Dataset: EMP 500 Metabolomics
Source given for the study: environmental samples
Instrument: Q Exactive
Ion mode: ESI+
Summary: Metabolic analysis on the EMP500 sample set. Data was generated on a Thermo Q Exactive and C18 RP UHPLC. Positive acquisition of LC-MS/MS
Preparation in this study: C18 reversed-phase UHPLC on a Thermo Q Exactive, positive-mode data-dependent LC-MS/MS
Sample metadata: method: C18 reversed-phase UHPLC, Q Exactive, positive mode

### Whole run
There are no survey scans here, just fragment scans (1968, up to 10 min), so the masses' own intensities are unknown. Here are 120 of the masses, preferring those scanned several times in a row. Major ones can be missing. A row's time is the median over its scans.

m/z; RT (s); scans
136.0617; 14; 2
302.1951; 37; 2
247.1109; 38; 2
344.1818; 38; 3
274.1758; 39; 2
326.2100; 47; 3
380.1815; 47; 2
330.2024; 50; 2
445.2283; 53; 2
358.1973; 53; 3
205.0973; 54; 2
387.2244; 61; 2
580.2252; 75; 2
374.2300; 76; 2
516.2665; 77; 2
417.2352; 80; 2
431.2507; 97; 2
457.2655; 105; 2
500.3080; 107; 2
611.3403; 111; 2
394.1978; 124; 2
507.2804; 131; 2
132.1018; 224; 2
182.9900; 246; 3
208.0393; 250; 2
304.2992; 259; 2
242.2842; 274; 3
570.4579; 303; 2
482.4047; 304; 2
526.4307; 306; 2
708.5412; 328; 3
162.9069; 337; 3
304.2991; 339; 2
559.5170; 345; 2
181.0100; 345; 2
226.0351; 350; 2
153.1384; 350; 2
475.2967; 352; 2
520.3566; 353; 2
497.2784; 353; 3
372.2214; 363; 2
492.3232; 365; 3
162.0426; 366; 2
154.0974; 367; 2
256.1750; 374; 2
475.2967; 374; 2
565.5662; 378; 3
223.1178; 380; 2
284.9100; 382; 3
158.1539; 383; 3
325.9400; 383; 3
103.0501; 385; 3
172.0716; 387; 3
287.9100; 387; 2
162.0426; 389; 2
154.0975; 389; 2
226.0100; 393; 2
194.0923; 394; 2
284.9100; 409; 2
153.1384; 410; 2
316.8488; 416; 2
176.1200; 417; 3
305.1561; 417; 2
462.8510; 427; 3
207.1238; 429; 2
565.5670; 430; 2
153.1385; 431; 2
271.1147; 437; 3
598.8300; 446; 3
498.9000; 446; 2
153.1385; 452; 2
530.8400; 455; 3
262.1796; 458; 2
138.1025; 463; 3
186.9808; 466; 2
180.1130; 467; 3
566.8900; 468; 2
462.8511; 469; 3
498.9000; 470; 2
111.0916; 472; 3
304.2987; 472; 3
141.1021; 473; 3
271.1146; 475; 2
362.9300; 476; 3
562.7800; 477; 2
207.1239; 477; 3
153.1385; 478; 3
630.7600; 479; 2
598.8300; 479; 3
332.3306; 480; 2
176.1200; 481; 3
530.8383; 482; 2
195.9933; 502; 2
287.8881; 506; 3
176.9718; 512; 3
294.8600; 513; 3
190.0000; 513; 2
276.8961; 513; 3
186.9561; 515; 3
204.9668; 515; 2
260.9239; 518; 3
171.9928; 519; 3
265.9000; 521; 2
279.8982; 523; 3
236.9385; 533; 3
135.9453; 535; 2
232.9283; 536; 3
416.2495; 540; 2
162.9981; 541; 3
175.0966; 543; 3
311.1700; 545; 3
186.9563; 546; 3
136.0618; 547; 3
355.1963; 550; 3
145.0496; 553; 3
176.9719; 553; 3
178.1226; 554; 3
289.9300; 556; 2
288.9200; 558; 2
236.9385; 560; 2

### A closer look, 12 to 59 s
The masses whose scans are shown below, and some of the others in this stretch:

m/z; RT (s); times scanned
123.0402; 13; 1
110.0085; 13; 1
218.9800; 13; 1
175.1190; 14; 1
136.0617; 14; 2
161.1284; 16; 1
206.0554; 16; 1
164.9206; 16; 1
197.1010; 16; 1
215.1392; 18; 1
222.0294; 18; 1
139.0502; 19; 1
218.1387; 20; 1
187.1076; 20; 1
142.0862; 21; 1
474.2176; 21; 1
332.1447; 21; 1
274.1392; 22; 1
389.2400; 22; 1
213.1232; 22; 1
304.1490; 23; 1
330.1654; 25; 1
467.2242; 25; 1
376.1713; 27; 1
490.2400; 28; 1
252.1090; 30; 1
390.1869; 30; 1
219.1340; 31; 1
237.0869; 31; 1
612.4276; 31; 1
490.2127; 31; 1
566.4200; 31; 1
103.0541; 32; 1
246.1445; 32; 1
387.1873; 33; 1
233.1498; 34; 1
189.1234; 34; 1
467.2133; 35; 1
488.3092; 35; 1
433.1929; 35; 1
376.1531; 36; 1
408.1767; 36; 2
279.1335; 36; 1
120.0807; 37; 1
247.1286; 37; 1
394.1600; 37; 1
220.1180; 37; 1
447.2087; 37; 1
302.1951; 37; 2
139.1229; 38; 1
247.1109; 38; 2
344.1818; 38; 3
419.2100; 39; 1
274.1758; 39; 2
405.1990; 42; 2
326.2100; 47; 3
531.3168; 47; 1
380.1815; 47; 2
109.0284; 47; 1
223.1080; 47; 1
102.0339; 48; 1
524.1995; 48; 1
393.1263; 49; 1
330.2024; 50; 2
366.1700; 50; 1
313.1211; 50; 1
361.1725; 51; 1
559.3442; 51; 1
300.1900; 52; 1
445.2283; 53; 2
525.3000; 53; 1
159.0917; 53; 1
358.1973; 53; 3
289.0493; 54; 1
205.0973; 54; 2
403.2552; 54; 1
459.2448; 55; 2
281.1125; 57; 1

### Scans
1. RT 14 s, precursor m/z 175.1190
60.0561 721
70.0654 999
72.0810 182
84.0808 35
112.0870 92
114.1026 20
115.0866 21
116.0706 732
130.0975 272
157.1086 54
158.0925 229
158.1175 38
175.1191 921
[M+H]+ of Arginine (C6H14N4O2); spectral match. OC(=O)C(N)CCCNC(=N)N. Belongs to Organic acids and derivatives / Carboxylic acids and derivatives.

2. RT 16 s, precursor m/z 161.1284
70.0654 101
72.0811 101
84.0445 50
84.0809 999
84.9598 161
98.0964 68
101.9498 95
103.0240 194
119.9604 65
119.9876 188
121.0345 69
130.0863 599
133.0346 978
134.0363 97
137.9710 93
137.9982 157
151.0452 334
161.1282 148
Mass differences fit CH5N to 130.0863, C3H9NO2 to 70.0654. The ion is C7H17N2O2+.

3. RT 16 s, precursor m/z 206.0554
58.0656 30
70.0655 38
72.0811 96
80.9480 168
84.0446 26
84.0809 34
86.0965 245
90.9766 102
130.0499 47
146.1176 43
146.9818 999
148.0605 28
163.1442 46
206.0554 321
Mass differences fit C3H9N to 146.9818. [M+Na]+ of C5H14NO4P, probably Phosphocholine, C[N+](C)(C)CCOP(=O)([O-])O. Likely class: Organic phosphoric acids and derivatives.
Structure candidates for C5H14NO4P [M+Na]+, most likely first: Phosphocholine, C[N+](C)(C)CCOP(=O)([O-])O 70%; not listed 30%

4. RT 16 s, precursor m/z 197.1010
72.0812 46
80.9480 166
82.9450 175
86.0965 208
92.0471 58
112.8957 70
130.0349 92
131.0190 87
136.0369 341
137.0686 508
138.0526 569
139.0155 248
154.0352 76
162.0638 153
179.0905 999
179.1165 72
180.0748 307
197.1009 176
Comes out with scan 1, and together they fit one molecule, C6H14N4O2, as [M+H]+ there and [M+Na]+ here. Assigned ions: 179.0905 C6H12N4NaO+, 138.0526 C5H9NNaO2+, 137.0686 C5H10N2NaO+. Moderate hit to Arginine, N=C(N)NCCCC(N)C(=O)O; C6H14N4O2 as [M+Na]+. The formula is firmer than the structure. (Organic acids and derivatives > Carboxylic acids and derivatives)

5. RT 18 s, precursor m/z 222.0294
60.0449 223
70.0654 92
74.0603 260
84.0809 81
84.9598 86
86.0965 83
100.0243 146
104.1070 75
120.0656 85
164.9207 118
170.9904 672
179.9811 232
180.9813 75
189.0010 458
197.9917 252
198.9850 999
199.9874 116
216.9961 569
Appears at about the same time as scan 3, and the two masses fit one molecule, C5H14NO4P, as [M+Na]+ there and [M+K]+ here. So this ion is probably C5H14KNO4P+.

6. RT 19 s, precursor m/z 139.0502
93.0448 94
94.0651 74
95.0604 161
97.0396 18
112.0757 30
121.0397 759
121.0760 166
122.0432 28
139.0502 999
Neutral formula C6H6N2O2 ([M+H]+); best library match Urocanic acid, SMILES O=C(O)C=Cc1cnc[nH]1. Class: Organoheterocyclic compounds > Azoles.

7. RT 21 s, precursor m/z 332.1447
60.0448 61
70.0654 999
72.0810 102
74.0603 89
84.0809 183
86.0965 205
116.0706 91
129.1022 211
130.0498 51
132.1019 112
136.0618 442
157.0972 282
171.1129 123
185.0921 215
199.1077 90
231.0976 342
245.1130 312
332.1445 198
Likely formula C13H21N3O7 ([M+H]+, ion C13H22N3O7+).

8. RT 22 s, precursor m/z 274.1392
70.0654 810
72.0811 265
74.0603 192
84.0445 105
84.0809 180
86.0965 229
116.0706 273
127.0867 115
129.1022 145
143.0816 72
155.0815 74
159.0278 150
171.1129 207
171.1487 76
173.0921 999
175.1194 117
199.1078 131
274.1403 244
Likely formula C11H19N3O5 ([M+H]+, ion C11H20N3O5+). Likely class: Carboxylic acids and derivatives.
Structure candidates for C11H19N3O5 [M+H]+, most likely first: Thr-Pro-Gly, CC(O)C(N)C(=O)N1CCCC1C(=O)NCC(=O)O 35%; not listed 65%

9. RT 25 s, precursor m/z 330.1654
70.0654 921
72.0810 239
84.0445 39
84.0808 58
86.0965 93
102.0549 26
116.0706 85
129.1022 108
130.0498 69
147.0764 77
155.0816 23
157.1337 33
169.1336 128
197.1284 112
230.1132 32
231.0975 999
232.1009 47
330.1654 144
Assigned ions: 231.0975 C9H15N2O5+, 169.1336 C9H17N2O+, 72.0810 C4H10N+, 70.0654 C4H8N+. Likely formula C14H23N3O6 ([M+H]+, ion C14H24N3O6+).
Structure candidates for C14H23N3O6 [M+H]+, most likely first: Val-Pro-Asp, CC(C)C(N)C(=O)N1CCCC1C(=O)NC(CC(=O)O)C(=O)O 43%; not listed 57%

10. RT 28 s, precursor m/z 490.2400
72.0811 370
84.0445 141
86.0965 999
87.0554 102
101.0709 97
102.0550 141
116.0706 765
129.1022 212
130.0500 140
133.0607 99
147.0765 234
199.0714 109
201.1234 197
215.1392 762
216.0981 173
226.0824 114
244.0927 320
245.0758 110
By mass alone: 147.0765 C5H11N2O3+, 116.0706 C5H10NO2+, 86.0965 C5H12N+, 84.0445 C4H6NO+, 72.0811 C4H10N+. Possible markers: 86.0965 (leucine or isoleucine immonium). Tentative formulas, best first: C21H36N3O10+, score 0.13. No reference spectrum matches.

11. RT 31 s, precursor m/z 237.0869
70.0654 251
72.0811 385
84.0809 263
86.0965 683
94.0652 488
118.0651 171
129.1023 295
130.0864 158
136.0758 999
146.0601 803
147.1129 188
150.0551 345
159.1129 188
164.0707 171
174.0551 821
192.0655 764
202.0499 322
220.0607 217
Neutral losses: CH3NO (formamide (or NH3 + CO)) to 192.0655. C11H12N2O4, [M+H]+: Formylkynurenine or an isomer (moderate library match). NC(CC(=O)c1ccccc1NC=O)C(=O)O. (Organic oxygen compounds > Organooxygen compounds)

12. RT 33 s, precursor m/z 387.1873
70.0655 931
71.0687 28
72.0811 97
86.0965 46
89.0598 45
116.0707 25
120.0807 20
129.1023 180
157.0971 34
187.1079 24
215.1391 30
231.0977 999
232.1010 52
Assigned ions: 231.0977 C9H15N2O5+, 129.1023 C6H13N2O+, 70.0655 C4H8N+. Likely formula C16H26N4O7 ([M+H]+, ion C16H27N4O7+). Likely class: Peptidomimetics.

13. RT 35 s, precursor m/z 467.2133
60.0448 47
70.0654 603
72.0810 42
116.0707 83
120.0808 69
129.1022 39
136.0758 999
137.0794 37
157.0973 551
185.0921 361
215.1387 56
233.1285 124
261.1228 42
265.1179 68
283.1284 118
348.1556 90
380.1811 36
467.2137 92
Likely formula C21H30N4O8 ([M+H]+, ion C21H31N4O8+). Likely class: Polypeptides.
Structure candidates for C21H30N4O8 [M+H]+, most likely first: CC(O)C(NC(=O)C(Cc1ccc(O)cc1)NC(=O)C1CCCN1C(=O)C(N)CO)C(=O)O (in silico) 20%; not listed 80%

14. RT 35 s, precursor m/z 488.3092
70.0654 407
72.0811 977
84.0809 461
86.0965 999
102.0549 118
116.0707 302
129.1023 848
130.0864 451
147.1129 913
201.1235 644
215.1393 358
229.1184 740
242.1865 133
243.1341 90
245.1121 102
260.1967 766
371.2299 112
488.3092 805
Likely formula C22H41N5O7 ([M+H]+, ion C22H42N5O7+). Likely class: Polypeptides.

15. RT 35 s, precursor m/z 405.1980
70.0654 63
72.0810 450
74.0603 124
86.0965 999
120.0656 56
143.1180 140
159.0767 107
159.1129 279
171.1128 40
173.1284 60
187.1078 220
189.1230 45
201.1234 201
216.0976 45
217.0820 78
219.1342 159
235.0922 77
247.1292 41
Likely formula C16H28N4O8 ([M+H]+, ion C16H29N4O8+). Likely class: Polypeptides.

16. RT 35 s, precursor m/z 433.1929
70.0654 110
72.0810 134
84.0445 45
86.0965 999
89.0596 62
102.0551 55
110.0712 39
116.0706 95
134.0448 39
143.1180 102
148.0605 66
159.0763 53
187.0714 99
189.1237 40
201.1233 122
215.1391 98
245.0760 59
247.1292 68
Likely formula C17H28N4O9 ([M+H]+, ion C17H29N4O9+). Likely class: Polypeptides.

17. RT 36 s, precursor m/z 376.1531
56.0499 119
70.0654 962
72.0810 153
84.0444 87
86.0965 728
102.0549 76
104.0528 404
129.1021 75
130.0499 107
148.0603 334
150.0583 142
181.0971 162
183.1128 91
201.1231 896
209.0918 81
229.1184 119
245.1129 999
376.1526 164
Fragments: 245.1129 C10H17N2O5+, 201.1231 C9H17N2O3+, 86.0965 C5H12N+, 70.0654 C4H8N+. Likely formula C15H25N3O6S ([M+H]+, ion C15H26N3O6S+).

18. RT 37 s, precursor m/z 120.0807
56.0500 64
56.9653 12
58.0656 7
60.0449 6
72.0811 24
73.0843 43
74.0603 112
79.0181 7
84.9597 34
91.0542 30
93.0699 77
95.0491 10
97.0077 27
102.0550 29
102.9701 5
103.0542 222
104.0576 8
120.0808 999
The ion is C8H10N+. May be an in-source fragment.

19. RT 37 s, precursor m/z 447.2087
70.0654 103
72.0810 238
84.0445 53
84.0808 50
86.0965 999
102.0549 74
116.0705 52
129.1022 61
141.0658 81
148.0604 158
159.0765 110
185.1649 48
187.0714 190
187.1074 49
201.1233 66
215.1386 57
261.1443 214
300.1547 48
Peaks explained: 261.1443 C11H21N2O5+, 187.0714 C7H11N2O4+, 159.0765 C6H11N2O3+, 148.0604 C5H10NO4+, 86.0965 C5H12N+, 72.0810 C4H10N+. Likely formula C18H30N4O9 ([M+H]+, ion C18H31N4O9+). Likely class: Polypeptides.

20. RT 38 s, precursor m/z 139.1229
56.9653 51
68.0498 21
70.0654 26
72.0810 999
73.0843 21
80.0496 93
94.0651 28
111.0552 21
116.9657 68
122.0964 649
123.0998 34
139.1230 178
Assigned product ions: 122.0964 C8H12N+, 80.0496 C5H6N+, 72.0810 C4H10N+. The ion is C8H15N2+.

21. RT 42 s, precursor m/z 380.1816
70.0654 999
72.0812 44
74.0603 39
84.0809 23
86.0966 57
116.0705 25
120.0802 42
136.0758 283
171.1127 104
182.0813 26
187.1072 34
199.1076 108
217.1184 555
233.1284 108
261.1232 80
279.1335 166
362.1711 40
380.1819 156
Likely formula C18H25N3O6 ([M+H]+, ion C18H26N3O6+).
Structure candidates for C18H25N3O6 [M+H]+, most likely first: Tyr-Pro-Thr, CC(O)C(NC(=O)C1CCCN1C(=O)C(N)Cc1ccc(O)cc1)C(=O)O 49%; Thr-Pro-Tyr, CC(O)C(N)C(=O)N1CCCC1C(=O)NC(Cc1ccc(O)cc1)C(=O)O 4%; not listed 47%

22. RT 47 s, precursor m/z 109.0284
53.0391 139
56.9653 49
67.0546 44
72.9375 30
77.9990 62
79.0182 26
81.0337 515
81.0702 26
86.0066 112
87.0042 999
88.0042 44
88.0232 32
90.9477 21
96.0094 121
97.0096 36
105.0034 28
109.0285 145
Mass differences fit CO to 81.0337. The ion is C6H5O2+. Some main peaks are unassigned, so the spectrum may be mixed.

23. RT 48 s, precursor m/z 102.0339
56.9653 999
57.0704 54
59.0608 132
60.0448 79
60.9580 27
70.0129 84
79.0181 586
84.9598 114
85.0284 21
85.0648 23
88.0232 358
No formula scored well. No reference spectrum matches.

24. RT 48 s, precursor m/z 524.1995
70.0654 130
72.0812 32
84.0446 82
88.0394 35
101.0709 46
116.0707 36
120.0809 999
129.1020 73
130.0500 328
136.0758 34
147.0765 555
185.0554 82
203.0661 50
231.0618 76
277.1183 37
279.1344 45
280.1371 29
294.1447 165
Likely formula C22H29N5O10 ([M+H]+, ion C22H30N5O10+). Likely class: Polypeptides.
Structure candidates for C22H29N5O10 [M+H]+, most likely first: NC(=O)CCC(NC(=O)C(Cc1ccccc1)NC(=O)C(CC(=O)O)NC(=O)C(N)CC(=O)O)C(=O)O (in silico) 17%; Asp-Phe-Asp-Gln, NC(=O)CCC(NC(=O)C(CC(=O)O)NC(=O)C(Cc1ccccc1)NC(=O)C(N)CC(=O)O)C(=O)O 11%; not listed 72%

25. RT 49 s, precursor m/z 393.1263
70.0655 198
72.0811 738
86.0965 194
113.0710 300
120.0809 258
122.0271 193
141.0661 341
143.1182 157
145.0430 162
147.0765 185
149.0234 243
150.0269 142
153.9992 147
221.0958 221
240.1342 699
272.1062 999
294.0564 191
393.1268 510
By mass alone: 120.0809 C8H10N+, 113.0710 C5H9N2O+, 86.0965 C5H12N+, 72.0811 C4H10N+, 70.0655 C4H8N+. Possible markers: 120.0809 (phenylalanine immonium), 86.0965 (leucine or isoleucine immonium), 70.0655 (proline immonium). No formula scored well. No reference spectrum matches.

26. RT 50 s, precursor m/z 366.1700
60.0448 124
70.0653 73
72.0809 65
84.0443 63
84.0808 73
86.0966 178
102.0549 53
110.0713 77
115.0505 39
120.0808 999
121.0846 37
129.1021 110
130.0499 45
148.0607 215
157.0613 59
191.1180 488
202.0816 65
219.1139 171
By mass alone: 120.0808 C8H10N+, 86.0966 C5H12N+, 84.0808 C5H10N+, 70.0653 C4H8N+, 60.0448 C2H6NO+. Possible markers: 120.0808 (phenylalanine immonium), 86.0966 (leucine or isoleucine immonium). No formula scored well. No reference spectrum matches.

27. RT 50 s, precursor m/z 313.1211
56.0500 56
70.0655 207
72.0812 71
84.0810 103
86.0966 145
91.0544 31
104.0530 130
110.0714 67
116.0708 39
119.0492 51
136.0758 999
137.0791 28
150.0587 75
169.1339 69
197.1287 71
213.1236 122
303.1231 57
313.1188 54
Likely formula C14H20N2O4S ([M+H]+, ion C14H21N2O4S+). Likely class: Carboxylic acids and derivatives.
Structure candidates for C14H20N2O4S [M+H]+, most likely first: Methionyl-tyrosine, CSCCC(N)C(=O)NC(Cc1ccc(O)cc1)C(=O)O 49%; Tyr-Met, CSCCC(NC(=O)C(N)Cc1ccc(O)cc1)C(=O)O 4%; not listed 47%

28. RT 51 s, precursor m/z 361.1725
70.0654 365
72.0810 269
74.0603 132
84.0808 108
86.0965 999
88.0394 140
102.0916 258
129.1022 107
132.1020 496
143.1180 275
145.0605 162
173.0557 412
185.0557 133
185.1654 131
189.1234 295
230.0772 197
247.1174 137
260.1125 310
Likely formula C14H24N4O7 ([M+H]+, ion C14H25N4O7+). Likely class: Polypeptides.

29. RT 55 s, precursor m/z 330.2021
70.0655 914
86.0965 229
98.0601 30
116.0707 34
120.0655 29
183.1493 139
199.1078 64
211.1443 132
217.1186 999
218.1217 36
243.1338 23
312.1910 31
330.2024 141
Assigned product ions: 217.1186 C9H17N2O4+, 70.0655 C4H8N+. Tentatively Ile-Pro-Thr, CCC(C)C(N)C(=O)N1CCCC1C(=O)NC(C(=O)O)C(C)O or a related isomer (C15H27N3O5, [M+H]+). Likely class: Carboxylic acids and derivatives.

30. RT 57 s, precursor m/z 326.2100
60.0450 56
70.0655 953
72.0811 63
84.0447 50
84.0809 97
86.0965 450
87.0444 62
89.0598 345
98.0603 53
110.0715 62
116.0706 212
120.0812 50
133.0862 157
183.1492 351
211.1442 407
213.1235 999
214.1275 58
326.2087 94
Likely formula C16H27N3O4 ([M+H]+, ion C16H28N3O4+).
Structure candidates for C16H27N3O4 [M+H]+, most likely first: Ile-Pro-Pro, CCC(C)C(N)C(=O)N1CCCC1C(=O)N1CCCC1C(=O)O 18%; Leu-Pro-Pro, CC(C)CC(N)C(=O)N1CCCC1C(=O)N1CCCC1C(=O)O 11%; not listed 71%

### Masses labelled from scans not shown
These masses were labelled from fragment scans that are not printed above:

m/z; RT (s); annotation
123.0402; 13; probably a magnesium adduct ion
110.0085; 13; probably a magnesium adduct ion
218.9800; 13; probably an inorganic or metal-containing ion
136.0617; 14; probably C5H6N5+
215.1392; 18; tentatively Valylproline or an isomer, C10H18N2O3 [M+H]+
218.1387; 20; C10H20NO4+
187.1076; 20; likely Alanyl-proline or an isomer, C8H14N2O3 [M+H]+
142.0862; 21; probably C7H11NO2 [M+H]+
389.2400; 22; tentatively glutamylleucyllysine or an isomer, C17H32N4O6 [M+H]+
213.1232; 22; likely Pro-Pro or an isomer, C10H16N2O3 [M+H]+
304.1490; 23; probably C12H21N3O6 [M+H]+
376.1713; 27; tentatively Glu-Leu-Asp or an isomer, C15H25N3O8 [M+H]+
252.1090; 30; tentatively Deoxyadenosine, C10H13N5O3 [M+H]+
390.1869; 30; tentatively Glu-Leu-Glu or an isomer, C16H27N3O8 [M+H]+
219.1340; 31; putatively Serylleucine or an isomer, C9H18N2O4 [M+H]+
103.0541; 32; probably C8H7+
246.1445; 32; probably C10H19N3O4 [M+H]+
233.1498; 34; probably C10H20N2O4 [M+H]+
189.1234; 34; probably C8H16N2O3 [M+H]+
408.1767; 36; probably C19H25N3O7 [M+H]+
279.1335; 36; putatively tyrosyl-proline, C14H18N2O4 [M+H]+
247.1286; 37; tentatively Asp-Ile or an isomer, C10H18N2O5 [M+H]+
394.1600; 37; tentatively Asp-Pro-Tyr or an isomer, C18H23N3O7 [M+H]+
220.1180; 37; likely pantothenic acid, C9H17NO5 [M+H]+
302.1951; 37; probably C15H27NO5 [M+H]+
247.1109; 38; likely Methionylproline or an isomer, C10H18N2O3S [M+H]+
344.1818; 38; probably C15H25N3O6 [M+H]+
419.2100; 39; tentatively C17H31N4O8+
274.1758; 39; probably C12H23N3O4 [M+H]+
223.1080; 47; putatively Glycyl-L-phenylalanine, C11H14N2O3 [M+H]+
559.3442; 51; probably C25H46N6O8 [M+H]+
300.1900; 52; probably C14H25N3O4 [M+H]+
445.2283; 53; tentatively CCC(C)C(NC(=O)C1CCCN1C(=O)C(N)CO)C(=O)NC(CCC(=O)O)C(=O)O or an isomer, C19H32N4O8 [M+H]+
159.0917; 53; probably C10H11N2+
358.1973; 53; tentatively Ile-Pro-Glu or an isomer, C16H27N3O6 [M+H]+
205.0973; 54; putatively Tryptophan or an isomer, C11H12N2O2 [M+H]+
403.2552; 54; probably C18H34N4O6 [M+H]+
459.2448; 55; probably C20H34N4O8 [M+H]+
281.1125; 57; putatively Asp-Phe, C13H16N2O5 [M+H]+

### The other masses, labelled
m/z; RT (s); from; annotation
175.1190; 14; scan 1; putatively Arginine, C6H14N4O2 [M+H]+
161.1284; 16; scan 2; probably C7H17N2O2+
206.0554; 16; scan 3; likely Phosphocholine, C5H14NO4P [M+Na]+
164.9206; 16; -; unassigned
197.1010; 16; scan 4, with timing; probably [M+Na]+ of the molecule that gives 175.1190 (putatively Arginine)
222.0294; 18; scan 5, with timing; probably [M+K]+ of the molecule that gives 206.0554 (likely Phosphocholine)
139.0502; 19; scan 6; putatively Urocanic acid, C6H6N2O2 [M+H]+
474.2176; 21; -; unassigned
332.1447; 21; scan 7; probably C13H21N3O7 [M+H]+
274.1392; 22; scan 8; probably C11H19N3O5 [M+H]+
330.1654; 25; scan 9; probably C14H23N3O6 [M+H]+
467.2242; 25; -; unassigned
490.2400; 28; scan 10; unassigned
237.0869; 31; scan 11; tentatively Formylkynurenine or an isomer, C11H12N2O4 [M+H]+
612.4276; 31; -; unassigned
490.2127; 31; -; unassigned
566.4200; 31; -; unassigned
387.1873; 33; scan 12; probably C16H26N4O7 [M+H]+
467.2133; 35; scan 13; probably C21H30N4O8 [M+H]+
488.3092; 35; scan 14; probably C22H41N5O7 [M+H]+
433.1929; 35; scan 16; probably C17H28N4O9 [M+H]+
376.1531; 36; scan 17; probably C15H25N3O6S [M+H]+
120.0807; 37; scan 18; C8H10N+
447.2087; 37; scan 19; probably C18H30N4O9 [M+H]+
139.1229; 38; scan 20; C8H15N2+
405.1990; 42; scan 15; probably C16H28N4O8 [M+H]+
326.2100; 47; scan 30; probably C16H27N3O4 [M+H]+
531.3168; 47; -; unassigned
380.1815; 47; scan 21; probably C18H25N3O6 [M+H]+
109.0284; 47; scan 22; probably C6H5O2+ (the spectrum may be mixed)
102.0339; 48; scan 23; unassigned
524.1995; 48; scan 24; probably C22H29N5O10 [M+H]+
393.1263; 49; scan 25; unassigned
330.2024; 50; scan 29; tentatively Ile-Pro-Thr or an isomer, C15H27N3O5 [M+H]+
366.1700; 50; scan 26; unassigned
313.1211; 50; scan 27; probably C14H20N2O4S [M+H]+
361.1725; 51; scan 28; probably C14H24N4O7 [M+H]+
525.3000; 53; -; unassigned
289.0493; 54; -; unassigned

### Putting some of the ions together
- At 14 s, 2 masses probably come from one molecule, putatively Arginine (C6H14N4O2): 175.1190 [M+H]+ and 197.1010 [M+Na]+.
- At 16 s, 2 masses probably come from one molecule, likely Phosphocholine (C5H14NO4P): 206.0554 [M+Na]+ and 222.0294 [M+K]+.